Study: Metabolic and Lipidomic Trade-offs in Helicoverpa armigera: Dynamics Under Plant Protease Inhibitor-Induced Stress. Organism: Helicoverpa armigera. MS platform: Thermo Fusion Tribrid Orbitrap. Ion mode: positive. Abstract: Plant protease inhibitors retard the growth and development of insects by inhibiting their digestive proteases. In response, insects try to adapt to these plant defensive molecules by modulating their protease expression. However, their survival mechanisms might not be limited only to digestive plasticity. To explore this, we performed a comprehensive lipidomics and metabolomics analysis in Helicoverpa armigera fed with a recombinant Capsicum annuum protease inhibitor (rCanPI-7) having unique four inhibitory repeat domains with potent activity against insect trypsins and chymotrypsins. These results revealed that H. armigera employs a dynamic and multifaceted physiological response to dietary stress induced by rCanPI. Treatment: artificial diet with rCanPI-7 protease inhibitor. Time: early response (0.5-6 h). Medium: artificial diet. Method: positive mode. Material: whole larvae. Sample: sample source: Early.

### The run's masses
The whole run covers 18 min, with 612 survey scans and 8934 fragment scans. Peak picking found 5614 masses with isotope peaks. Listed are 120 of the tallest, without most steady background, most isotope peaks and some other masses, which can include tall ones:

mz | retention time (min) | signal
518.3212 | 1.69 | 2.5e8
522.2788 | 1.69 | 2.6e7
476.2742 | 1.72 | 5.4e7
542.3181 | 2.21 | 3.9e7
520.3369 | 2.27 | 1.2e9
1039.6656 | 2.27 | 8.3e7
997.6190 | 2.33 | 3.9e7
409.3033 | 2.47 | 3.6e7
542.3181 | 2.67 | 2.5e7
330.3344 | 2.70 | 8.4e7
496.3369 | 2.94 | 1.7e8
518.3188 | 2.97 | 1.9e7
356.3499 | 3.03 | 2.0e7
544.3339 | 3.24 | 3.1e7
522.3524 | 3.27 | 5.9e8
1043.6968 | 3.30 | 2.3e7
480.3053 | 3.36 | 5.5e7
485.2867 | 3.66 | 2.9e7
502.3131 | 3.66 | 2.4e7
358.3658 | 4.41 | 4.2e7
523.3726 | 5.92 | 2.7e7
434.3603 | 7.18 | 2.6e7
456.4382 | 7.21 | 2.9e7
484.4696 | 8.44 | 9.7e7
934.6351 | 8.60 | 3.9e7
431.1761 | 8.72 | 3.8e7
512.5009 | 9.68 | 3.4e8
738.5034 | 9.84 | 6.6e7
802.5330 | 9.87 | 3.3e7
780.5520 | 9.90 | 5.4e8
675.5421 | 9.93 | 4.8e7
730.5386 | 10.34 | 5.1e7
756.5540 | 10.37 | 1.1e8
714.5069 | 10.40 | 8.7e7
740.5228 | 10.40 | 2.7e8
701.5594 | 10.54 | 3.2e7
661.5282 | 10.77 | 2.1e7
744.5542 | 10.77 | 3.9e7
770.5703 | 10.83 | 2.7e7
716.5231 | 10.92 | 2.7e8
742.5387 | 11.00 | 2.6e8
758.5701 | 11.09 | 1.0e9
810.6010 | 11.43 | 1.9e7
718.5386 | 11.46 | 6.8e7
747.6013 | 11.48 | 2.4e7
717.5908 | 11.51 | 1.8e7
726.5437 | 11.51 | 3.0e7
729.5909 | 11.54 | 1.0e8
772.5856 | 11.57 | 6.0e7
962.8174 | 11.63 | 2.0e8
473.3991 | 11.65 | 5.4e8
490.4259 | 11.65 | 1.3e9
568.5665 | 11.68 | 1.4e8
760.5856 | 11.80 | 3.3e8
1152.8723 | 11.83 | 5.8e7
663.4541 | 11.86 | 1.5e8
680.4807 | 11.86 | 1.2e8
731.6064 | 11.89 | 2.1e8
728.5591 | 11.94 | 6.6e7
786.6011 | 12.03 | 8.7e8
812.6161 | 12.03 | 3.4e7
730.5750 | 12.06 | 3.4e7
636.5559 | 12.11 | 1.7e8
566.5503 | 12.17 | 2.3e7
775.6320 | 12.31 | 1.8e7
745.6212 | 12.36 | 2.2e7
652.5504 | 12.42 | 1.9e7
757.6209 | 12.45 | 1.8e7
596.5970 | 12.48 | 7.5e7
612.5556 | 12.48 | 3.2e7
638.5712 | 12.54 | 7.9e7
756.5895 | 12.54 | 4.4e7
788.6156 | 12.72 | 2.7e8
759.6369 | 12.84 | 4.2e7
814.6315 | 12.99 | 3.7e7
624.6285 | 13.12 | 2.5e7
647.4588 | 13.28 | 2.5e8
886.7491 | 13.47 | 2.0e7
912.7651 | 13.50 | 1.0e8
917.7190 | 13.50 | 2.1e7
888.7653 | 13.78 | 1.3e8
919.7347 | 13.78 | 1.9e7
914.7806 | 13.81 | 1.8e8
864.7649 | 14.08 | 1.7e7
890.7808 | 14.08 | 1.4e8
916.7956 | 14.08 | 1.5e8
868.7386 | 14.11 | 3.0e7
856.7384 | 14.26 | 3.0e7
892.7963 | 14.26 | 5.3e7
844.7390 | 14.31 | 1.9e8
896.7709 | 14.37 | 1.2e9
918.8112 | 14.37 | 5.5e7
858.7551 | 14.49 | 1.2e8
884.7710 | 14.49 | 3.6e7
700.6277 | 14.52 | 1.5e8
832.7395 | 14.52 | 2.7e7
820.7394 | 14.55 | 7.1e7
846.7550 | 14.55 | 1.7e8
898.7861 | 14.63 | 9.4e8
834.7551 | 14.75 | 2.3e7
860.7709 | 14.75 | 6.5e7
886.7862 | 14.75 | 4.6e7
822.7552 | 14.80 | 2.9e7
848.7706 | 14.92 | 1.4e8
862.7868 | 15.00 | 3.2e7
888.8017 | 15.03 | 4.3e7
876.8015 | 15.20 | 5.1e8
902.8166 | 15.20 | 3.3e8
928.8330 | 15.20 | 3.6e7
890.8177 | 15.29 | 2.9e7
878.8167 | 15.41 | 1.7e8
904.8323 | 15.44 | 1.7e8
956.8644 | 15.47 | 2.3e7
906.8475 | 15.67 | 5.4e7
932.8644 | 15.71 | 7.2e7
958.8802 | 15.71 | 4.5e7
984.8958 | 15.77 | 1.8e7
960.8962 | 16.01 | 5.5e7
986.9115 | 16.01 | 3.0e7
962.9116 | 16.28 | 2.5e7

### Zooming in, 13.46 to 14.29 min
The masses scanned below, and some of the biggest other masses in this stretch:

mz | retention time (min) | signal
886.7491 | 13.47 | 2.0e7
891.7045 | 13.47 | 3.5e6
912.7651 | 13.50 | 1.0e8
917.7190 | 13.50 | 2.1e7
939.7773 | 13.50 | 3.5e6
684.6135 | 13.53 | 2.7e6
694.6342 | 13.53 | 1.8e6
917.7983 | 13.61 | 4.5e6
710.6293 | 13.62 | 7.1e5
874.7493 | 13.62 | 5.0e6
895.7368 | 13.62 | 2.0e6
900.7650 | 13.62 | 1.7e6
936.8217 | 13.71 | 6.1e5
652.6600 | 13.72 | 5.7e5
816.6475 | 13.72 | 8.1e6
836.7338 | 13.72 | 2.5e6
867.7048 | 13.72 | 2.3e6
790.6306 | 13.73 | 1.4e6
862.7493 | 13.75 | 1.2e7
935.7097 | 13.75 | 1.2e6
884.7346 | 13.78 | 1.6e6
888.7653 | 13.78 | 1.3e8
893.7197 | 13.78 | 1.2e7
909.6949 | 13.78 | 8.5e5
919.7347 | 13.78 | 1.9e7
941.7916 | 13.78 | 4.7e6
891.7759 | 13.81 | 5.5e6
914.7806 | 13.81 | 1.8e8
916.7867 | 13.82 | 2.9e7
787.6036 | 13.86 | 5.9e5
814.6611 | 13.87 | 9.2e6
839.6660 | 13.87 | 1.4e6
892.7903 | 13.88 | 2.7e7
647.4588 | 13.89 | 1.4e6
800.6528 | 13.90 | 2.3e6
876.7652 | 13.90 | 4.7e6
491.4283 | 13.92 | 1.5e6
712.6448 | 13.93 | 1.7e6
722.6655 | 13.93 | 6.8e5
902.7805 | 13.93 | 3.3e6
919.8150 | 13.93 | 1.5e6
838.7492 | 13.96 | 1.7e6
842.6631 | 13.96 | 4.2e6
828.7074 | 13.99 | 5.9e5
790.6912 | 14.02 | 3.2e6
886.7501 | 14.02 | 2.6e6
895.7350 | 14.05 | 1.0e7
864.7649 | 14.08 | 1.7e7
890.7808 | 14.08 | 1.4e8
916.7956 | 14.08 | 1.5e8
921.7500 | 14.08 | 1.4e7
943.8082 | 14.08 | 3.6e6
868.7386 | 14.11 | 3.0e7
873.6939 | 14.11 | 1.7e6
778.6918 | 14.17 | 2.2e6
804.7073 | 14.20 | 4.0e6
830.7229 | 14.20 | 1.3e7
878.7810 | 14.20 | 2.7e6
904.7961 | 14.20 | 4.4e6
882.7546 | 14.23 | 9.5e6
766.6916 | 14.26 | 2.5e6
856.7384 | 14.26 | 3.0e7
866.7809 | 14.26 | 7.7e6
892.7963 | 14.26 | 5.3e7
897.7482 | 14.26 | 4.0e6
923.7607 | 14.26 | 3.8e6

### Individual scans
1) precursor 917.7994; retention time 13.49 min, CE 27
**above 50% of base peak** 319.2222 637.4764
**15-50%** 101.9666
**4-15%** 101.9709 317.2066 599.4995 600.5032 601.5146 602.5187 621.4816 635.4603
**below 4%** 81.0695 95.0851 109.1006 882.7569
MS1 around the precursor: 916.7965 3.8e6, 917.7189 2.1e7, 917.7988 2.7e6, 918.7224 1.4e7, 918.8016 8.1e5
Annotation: Composition C57H106NO7+; not identified further. What was isolated is the M+1 isotope of that ion. The spectrum may be mixed.

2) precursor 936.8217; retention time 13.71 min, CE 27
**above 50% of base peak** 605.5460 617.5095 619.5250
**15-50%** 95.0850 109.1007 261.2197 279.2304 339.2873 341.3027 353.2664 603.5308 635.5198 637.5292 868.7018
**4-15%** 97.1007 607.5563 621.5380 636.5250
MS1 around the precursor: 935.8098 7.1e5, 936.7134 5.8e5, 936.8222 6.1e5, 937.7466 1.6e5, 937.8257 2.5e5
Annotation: Composition C57H110NO8+; not identified further. Class: Glycerolipids.
Peaks: 95.0850: C7H11+; 97.1007: C7H13+; 109.1007: C8H13+; 261.2197: C18H29O+; 279.2304: C18H31O2+; 339.2873: C21H39O3+; 341.3027: C21H41O3+; 353.2664: C21H37O4+; 603.5308: C39H71O4+; 605.5460: C39H73O4+; 619.5250: C39H71O5+; 621.5380: C39H73O5+; 635.5198: C39H71O6+

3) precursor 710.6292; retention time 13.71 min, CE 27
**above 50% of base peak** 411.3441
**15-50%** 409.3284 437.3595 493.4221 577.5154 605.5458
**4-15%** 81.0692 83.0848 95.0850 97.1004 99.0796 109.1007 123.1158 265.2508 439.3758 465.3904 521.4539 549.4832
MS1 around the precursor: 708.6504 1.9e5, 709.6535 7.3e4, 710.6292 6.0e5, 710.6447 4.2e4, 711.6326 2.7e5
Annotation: Level 3: TG 40:1 | C43H80O6 | [M+NH4]+.
Peaks: 81.0692: C6H9+; 83.0848: C6H11+; 95.0850: C7H11+; 97.1004: C7H13+; 99.0796: C6H11O+; 109.1007: C8H13+; 123.1158: C9H15+; 265.2508: C18H33O+; 409.3284: C25H45O4+; 411.3441: C25H47O4+; 437.3595: C27H49O4+; 439.3758: C27H51O4+; 465.3904: C29H53O4+; 493.4221: C31H57O4+; 521.4539: C33H61O4+; 549.4832: C35H65O4+; 577.5154: C37H69O4+; 605.5458: C39H73O4+

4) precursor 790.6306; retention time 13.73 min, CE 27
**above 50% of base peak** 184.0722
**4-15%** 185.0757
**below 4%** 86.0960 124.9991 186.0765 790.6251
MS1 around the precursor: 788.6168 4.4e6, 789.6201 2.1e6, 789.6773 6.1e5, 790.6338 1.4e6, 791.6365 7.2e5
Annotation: Fragments are those of a phosphatidylcholine. Mass fits PC 36:0, C44H88NO8P, as [M+H]+.
Peaks: 184.0722: C5H15NO4P+; 790.6251: C44H89NO8P+ precursor

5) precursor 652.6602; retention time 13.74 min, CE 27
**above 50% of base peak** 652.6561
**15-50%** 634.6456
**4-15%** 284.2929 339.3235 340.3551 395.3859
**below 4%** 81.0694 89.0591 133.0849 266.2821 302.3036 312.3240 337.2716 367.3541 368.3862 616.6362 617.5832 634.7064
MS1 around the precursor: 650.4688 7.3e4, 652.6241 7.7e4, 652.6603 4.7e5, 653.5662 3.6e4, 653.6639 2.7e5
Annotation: C42H86NO3+; most likely C42H85NO3 as [M+H]+. No structure assigned. Class: Sphingolipids.
Peaks: 81.0694: C6H9+; 266.2821: C18H36N+; 284.2929: C18H38NO+; 302.3036: C18H40NO2+; 312.3240: C20H42NO+; 339.3235: C22H43O2+; 340.3551: C22H46NO+; 367.3541: C24H47O2+; 368.3862: C24H50NO+; 395.3859: C26H51O2+; 616.6362: C42H82NO+ (loss of 2 H2O); 634.6456: C42H84NO2+ (loss of H2O); 652.6561: C42H86NO3+ precursor

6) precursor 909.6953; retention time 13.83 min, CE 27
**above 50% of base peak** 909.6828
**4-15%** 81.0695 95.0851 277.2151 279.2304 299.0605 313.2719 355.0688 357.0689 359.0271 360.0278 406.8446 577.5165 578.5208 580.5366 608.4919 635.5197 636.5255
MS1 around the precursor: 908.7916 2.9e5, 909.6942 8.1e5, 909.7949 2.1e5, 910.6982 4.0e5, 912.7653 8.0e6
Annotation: Ion formula probably C55H98KO7+.
Peaks: 81.0695: C6H9+; 95.0851: C7H11+; 277.2151: C18H29O2+; 279.2304: C18H31O2+; 313.2719: C19H37O3+; 577.5165: C37H69O4+; 635.5197: C39H71O6+; 909.6828: C55H98KO7+ precursor

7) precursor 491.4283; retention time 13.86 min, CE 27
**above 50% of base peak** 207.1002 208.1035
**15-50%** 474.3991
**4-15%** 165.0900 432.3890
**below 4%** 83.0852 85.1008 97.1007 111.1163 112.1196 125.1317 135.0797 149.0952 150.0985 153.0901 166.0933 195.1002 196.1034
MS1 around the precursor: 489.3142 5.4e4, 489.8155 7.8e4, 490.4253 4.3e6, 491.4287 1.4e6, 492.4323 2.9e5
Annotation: [M+NH4]+ of C31H52O3; a weak lead is alpha-TOCHOPHERYL ACETATE, CC(=O)Oc1c(C)c(C)c2c(c1C)CCC(C)(CCCC(C)CCCC(C)CCCC(C)C)O2 or something close to it. Class: Prenol lipids. What was isolated is the M+1 isotope of that ion.

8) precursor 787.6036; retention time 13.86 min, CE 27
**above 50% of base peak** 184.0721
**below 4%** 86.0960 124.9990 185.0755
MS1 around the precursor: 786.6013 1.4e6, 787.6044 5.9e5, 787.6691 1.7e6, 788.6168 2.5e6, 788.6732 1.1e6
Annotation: Composition C44H85NO8P+; not identified further. Class: Glycerophospholipids. What was isolated is the M+1 isotope of that ion. The spectrum may be mixed.

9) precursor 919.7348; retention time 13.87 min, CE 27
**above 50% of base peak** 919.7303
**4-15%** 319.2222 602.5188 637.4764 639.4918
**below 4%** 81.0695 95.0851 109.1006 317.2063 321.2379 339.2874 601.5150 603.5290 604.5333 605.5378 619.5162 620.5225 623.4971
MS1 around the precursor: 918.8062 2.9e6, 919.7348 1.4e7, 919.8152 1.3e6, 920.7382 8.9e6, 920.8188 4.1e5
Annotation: Ion formula probably C57H100NaO7+.
Peaks: 81.0695: C6H9+; 95.0851: C7H11+; 109.1006: C8H13+; 317.2063: C18H30NaO3+; 319.2222: C18H32NaO3+; 321.2379: C18H34NaO3+; 919.7303: C57H100NaO7+ precursor

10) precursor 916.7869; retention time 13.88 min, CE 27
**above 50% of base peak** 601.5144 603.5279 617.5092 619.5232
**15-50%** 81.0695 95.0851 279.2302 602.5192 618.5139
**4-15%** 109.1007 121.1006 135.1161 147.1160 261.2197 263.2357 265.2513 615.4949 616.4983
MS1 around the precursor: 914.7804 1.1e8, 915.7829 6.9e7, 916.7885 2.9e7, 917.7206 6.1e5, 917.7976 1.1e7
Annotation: Ion formula probably C57H106NO7+.
Peaks: 81.0695: C6H9+; 95.0851: C7H11+; 109.1007: C8H13+; 121.1006: C9H13+; 135.1161: C10H15+; 147.1160: C11H15+; 261.2197: C18H29O+; 263.2357: C18H31O+; 265.2513: C18H33O+; 279.2302: C18H31O2+; 601.5144: C39H69O4+; 603.5279: C39H71O4+; 615.4949: C39H67O5+; 617.5092: C39H69O5+; 619.5232: C39H71O5+

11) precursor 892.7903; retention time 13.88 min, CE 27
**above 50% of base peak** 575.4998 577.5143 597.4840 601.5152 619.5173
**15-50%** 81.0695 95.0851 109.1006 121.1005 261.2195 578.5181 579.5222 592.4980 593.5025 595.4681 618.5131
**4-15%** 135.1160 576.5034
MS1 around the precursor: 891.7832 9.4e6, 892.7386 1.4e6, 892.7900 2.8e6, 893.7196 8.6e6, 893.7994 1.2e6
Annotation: Composition C55H104NO7+; not identified further. Class: Glycerolipids. What was isolated is the M+2 isotope of that ion.

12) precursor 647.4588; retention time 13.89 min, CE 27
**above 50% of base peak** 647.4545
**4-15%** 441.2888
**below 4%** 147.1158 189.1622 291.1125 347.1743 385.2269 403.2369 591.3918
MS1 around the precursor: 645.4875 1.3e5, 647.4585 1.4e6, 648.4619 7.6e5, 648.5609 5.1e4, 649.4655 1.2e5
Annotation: Mass differences fit C4H8 to 591.3918. Low-mass fragments fit 147.1158 C11H15+. Candidate ion formulas, none certain: C42H64O3P+ 0.35. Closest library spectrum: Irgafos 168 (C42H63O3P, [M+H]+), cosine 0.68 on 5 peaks; too weak to name it.

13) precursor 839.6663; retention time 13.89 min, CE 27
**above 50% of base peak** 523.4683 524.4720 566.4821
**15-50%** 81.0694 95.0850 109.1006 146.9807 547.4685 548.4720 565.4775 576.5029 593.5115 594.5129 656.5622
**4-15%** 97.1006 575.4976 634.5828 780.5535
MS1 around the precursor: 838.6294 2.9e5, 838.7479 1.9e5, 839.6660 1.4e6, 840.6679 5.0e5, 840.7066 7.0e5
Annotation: Low-mass fragments fit 109.1006 C8H13+, 97.1006 C7H13+, 95.0850 C7H11+, 81.0694 C6H9+.

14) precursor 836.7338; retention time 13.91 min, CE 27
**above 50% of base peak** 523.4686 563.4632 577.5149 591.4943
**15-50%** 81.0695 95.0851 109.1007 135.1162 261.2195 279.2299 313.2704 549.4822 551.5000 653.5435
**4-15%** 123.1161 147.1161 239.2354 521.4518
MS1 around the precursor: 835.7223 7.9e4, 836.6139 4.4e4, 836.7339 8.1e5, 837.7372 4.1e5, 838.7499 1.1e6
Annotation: Ion formula probably C51H98NO7+.
Peaks: 81.0695: C6H9+; 95.0851: C7H11+; 109.1007: C8H13+; 123.1161: C9H15+; 135.1162: C10H15+; 147.1161: C11H15+; 239.2354: C16H31O+; 261.2195: C18H29O+; 279.2299: C18H31O2+; 313.2704: C19H37O3+; 521.4518: C33H61O4+; 523.4686: C33H63O4+; 549.4822: C35H65O4+; 551.5000: C35H67O4+; 563.4632: C35H63O5+; 577.5149: C37H69O4+; 591.4943: C37H67O5+

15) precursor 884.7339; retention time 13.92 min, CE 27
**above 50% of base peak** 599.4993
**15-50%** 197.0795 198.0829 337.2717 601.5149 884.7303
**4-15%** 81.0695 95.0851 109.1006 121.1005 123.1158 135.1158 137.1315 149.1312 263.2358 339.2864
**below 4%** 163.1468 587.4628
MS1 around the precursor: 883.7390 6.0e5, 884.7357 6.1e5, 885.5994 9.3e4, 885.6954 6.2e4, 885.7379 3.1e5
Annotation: Ion formula probably C55H98NO7+.
Peaks: 81.0695: C6H9+; 95.0851: C7H11+; 109.1006: C8H13+; 121.1005: C9H13+; 123.1158: C9H15+; 135.1158: C10H15+; 137.1315: C10H17+; 149.1312: C11H17+; 197.0795: C10H13O4+; 263.2358: C18H31O+; 337.2717: C21H37O3+; 339.2864: C21H39O3+; 599.4993: C39H67O4+; 601.5149: C39H69O4+; 884.7303: C55H98NO7+ precursor

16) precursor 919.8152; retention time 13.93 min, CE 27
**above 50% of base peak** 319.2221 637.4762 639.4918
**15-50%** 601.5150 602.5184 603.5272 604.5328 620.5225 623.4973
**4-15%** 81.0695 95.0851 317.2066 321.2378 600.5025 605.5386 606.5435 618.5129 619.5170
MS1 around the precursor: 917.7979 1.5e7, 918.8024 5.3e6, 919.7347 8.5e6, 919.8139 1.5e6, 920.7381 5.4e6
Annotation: Ion formula probably C57H108NO7+. What was isolated is the M+1 isotope of that ion. The spectrum may be mixed.

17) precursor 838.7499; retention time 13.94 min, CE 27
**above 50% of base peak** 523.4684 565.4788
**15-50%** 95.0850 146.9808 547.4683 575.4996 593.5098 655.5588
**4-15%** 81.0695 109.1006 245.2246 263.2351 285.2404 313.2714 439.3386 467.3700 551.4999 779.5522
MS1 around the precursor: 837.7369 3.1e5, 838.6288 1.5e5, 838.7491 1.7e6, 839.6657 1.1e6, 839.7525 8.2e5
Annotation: Composition C51H100NO7+; not identified further. Class: Glycerolipids.
Peaks: 81.0695: C6H9+; 95.0850: C7H11+; 109.1006: C8H13+; 245.2246: C18H29+; 263.2351: C18H31O+; 285.2404: C17H33O3+; 313.2714: C19H37O3+; 439.3386: C26H47O5+; 467.3700: C28H51O5+; 523.4684: C33H63O4+; 551.4999: C35H67O4+; 565.4788: C35H65O5+; 593.5098: C37H69O5+

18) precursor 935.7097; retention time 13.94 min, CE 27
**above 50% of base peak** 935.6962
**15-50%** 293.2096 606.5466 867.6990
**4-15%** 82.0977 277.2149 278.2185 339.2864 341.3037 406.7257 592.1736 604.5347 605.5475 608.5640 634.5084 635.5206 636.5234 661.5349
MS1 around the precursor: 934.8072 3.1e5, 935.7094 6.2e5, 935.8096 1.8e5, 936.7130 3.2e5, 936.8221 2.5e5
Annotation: Comes out with scan 9, and together they fit one molecule, C57H100O7, as [M+Na]+ there and [M+K]+ here. So this ion is probably C57H100KO7+.
Peaks: 277.2149: C18H29O2+; 293.2096: C18H29O3+; 339.2864: C21H39O3+; 341.3037: C21H41O3+; 605.5475: C39H73O4+; 635.5206: C39H71O6+; 661.5349: C41H73O6+; 935.6962: C57H100KO7+ precursor

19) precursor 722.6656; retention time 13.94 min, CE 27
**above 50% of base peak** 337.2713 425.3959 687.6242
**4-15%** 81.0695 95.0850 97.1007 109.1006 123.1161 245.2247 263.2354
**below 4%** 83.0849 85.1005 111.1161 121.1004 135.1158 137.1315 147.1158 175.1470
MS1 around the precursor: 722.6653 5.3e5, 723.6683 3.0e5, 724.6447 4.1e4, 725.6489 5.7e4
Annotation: Lipid: DG 18:2_24:0 (C45H84O5, [M+NH4]+).
Peaks: 81.0695: C6H9+; 95.0850: C7H11+; 97.1007: C7H13+; 109.1006: C8H13+; 123.1161: C9H15+; 245.2247: C18H29+; 263.2354: C18H31O+; 337.2713: C21H37O3+; 425.3959: C27H53O3+; 687.6242: C45H83O4+ (loss of H2O + NH3)

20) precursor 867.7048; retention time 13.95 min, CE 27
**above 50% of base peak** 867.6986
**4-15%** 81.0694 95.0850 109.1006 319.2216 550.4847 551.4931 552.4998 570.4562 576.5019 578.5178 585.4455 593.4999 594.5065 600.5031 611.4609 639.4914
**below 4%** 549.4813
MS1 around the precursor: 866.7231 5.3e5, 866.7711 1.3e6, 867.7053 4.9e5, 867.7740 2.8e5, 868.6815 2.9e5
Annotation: Ion formula probably C53H96NaO7+. A better scan would help confirm this. The spectrum may be mixed.
Peaks: 81.0694: C6H9+; 95.0850: C7H11+; 109.1006: C8H13+; 319.2216: C18H32NaO3+; 611.4609: C37H64NaO5+; 639.4914: C39H68NaO5+; 867.6986: C53H96NaO7+ precursor

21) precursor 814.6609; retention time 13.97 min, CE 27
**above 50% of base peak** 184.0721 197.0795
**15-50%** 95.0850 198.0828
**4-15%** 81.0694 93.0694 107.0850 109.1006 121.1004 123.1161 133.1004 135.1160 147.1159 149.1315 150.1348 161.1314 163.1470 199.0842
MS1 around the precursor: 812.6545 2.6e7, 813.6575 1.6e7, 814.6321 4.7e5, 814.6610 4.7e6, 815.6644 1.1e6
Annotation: Low-mass fragments fit 163.1470 C12H19+, 161.1314 C12H17+, 149.1315 C11H17+, 147.1159 C11H15+, 135.1160 C10H15+, 123.1161 C9H15+, 121.1004 C9H13+, 109.1006 C8H13+, 107.0850 C8H11+, 95.0850 C7H11+, 93.0694 C7H9+, 81.0694 C6H9+.

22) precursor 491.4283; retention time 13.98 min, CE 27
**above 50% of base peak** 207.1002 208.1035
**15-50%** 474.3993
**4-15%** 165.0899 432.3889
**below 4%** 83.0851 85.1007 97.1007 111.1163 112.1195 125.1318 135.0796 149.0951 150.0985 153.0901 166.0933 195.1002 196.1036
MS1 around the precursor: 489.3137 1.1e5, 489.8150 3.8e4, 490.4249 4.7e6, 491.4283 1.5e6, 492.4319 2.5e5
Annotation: [M+NH4]+ of C31H52O3; a weak lead is alpha-TOCHOPHERYL ACETATE, CC(=O)Oc1c(C)c(C)c2c(c1C)CCC(C)(CCCC(C)CCCC(C)CCCC(C)C)O2 or something close to it. Class: Prenol lipids. What was isolated is the M+1 isotope of that ion.

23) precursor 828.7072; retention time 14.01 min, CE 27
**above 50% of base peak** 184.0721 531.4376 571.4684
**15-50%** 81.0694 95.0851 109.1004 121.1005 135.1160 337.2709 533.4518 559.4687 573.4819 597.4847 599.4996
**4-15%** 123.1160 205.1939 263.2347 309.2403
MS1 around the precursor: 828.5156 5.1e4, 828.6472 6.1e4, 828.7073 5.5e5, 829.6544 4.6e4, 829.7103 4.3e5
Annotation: [M+NH4]+ of TG 49:5, C52H90O6 (rule-based lipid annotation).
Peaks: 81.0694: C6H9+; 95.0851: C7H11+; 109.1004: C8H13+; 121.1005: C9H13+; 123.1160: C9H15+; 135.1160: C10H15+; 205.1939: C15H25+; 263.2347: C18H31O+; 309.2403: C19H33O3+; 337.2709: C21H37O3+; 531.4376: C34H59O4+; 533.4518: C34H61O4+; 559.4687: C36H63O4+; 571.4684: C37H63O4+; 573.4819: C37H65O4+; 597.4847: C39H65O4+; 599.4996: C39H67O4+

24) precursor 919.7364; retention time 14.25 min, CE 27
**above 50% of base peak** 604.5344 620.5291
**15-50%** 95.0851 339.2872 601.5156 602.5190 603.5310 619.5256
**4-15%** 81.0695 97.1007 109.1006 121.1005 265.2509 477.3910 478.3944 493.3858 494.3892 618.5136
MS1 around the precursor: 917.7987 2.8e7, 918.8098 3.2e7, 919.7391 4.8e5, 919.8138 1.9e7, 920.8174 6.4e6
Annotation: Ion formula probably C57H100NaO7+. The spectrum may be mixed.
Peaks: 81.0695: C6H9+; 95.0851: C7H11+; 97.1007: C7H13+; 109.1006: C8H13+; 121.1005: C9H13+; 265.2509: C18H33O+

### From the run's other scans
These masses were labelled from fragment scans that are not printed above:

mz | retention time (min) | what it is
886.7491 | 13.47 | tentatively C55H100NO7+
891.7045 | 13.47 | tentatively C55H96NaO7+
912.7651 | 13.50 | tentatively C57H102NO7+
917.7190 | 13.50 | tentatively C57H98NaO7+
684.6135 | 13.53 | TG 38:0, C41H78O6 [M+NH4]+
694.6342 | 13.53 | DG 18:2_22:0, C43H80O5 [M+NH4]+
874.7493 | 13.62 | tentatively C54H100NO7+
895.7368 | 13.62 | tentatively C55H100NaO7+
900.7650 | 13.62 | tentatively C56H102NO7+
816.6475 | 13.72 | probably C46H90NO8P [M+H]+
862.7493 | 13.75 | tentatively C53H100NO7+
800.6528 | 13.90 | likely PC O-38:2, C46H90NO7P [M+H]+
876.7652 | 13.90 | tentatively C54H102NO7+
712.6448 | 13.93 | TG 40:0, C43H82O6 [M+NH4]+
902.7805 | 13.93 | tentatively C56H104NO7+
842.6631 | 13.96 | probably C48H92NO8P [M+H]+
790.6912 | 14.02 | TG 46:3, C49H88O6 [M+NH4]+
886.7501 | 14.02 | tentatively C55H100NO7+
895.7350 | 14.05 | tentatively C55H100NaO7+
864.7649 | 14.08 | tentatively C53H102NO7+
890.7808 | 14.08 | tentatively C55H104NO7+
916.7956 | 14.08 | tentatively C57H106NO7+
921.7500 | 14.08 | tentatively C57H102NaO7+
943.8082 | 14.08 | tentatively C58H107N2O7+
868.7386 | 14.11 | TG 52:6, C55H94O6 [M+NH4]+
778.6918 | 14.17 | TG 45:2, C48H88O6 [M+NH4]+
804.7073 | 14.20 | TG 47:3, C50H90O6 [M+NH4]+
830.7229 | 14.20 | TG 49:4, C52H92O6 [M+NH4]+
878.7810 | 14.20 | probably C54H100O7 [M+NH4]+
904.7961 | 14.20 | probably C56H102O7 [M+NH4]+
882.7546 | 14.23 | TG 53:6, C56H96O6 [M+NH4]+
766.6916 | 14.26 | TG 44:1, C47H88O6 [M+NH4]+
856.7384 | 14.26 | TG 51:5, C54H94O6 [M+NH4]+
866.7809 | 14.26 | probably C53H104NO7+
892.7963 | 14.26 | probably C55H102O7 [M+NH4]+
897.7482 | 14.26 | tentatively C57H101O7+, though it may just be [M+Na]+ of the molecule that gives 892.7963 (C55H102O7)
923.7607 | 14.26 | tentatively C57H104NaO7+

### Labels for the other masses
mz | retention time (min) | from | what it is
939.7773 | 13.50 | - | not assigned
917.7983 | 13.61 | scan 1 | perhaps an isotope peak of C57H106NO7+
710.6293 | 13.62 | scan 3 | TG 40:1, C43H80O6 [M+NH4]+
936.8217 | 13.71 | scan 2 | C57H110NO8+
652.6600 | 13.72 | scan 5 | probably C42H85NO3 [M+H]+
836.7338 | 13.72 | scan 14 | tentatively C51H98NO7+
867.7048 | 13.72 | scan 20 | tentatively C53H96NaO7+ (the spectrum may be mixed)
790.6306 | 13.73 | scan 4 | PC 36:0, C44H88NO8P [M+H]+
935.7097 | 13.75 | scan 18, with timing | probably [M+K]+ of the molecule that gives 919.7347 (tentatively C57H100O7)
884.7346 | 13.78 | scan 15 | tentatively C55H98NO7+
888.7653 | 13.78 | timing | probably [M+NH4]+ of the molecule that gives 909.6949 (tentatively C55H98O7)
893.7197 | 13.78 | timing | probably [M+Na]+ of the molecule that gives 909.6949 (tentatively C55H98O7)
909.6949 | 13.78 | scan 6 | tentatively C55H98KO7+, which with 893.7197 and 888.7653 fits [M+K]+ of C55H98O7
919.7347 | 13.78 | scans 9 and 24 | tentatively C57H100NaO7+, which with 914.7806 and 935.7097 fits [M+Na]+ of C57H100O7
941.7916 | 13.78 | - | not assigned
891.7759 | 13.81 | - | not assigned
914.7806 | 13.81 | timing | probably [M+NH4]+ of the molecule that gives 919.7347 (tentatively C57H100O7)
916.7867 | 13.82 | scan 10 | tentatively C57H106NO7+
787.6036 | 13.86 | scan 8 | perhaps an isotope peak of C44H85NO8P+
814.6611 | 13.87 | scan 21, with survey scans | probably an isotope peak of 812.6547
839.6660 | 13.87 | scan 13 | not assigned
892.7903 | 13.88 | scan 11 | perhaps an isotope peak of C55H104NO7+
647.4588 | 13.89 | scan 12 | not assigned
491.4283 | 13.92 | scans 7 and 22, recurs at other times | perhaps an isotope peak of C31H56NO3+ (perhaps background, or a peak's tail)
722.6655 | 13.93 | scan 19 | DG 18:2_24:0, C45H84O5 [M+NH4]+
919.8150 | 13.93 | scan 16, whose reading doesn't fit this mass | not assigned
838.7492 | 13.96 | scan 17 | C51H100NO7+
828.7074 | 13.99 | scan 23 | TG 49:5, C52H90O6 [M+NH4]+
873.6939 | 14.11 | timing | probably [M+Na]+ of the molecule that gives 868.7386 (TG 52:6)

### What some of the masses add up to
- At 13.78 min, 3 masses probably come from one molecule, C57H100O7: 919.7347 [M+Na]+, 914.7806 [M+NH4]+ and 935.7097 [M+K]+.
- At 13.78 min, 3 masses probably come from one molecule, C55H98O7: 909.6949 [M+K]+, 893.7197 [M+Na]+ and 888.7653 [M+NH4]+.
- At 14.11 min, 2 masses probably come from one molecule, TG 52:6 (C55H94O6): 868.7386 [M+NH4]+ and 873.6939 [M+Na]+.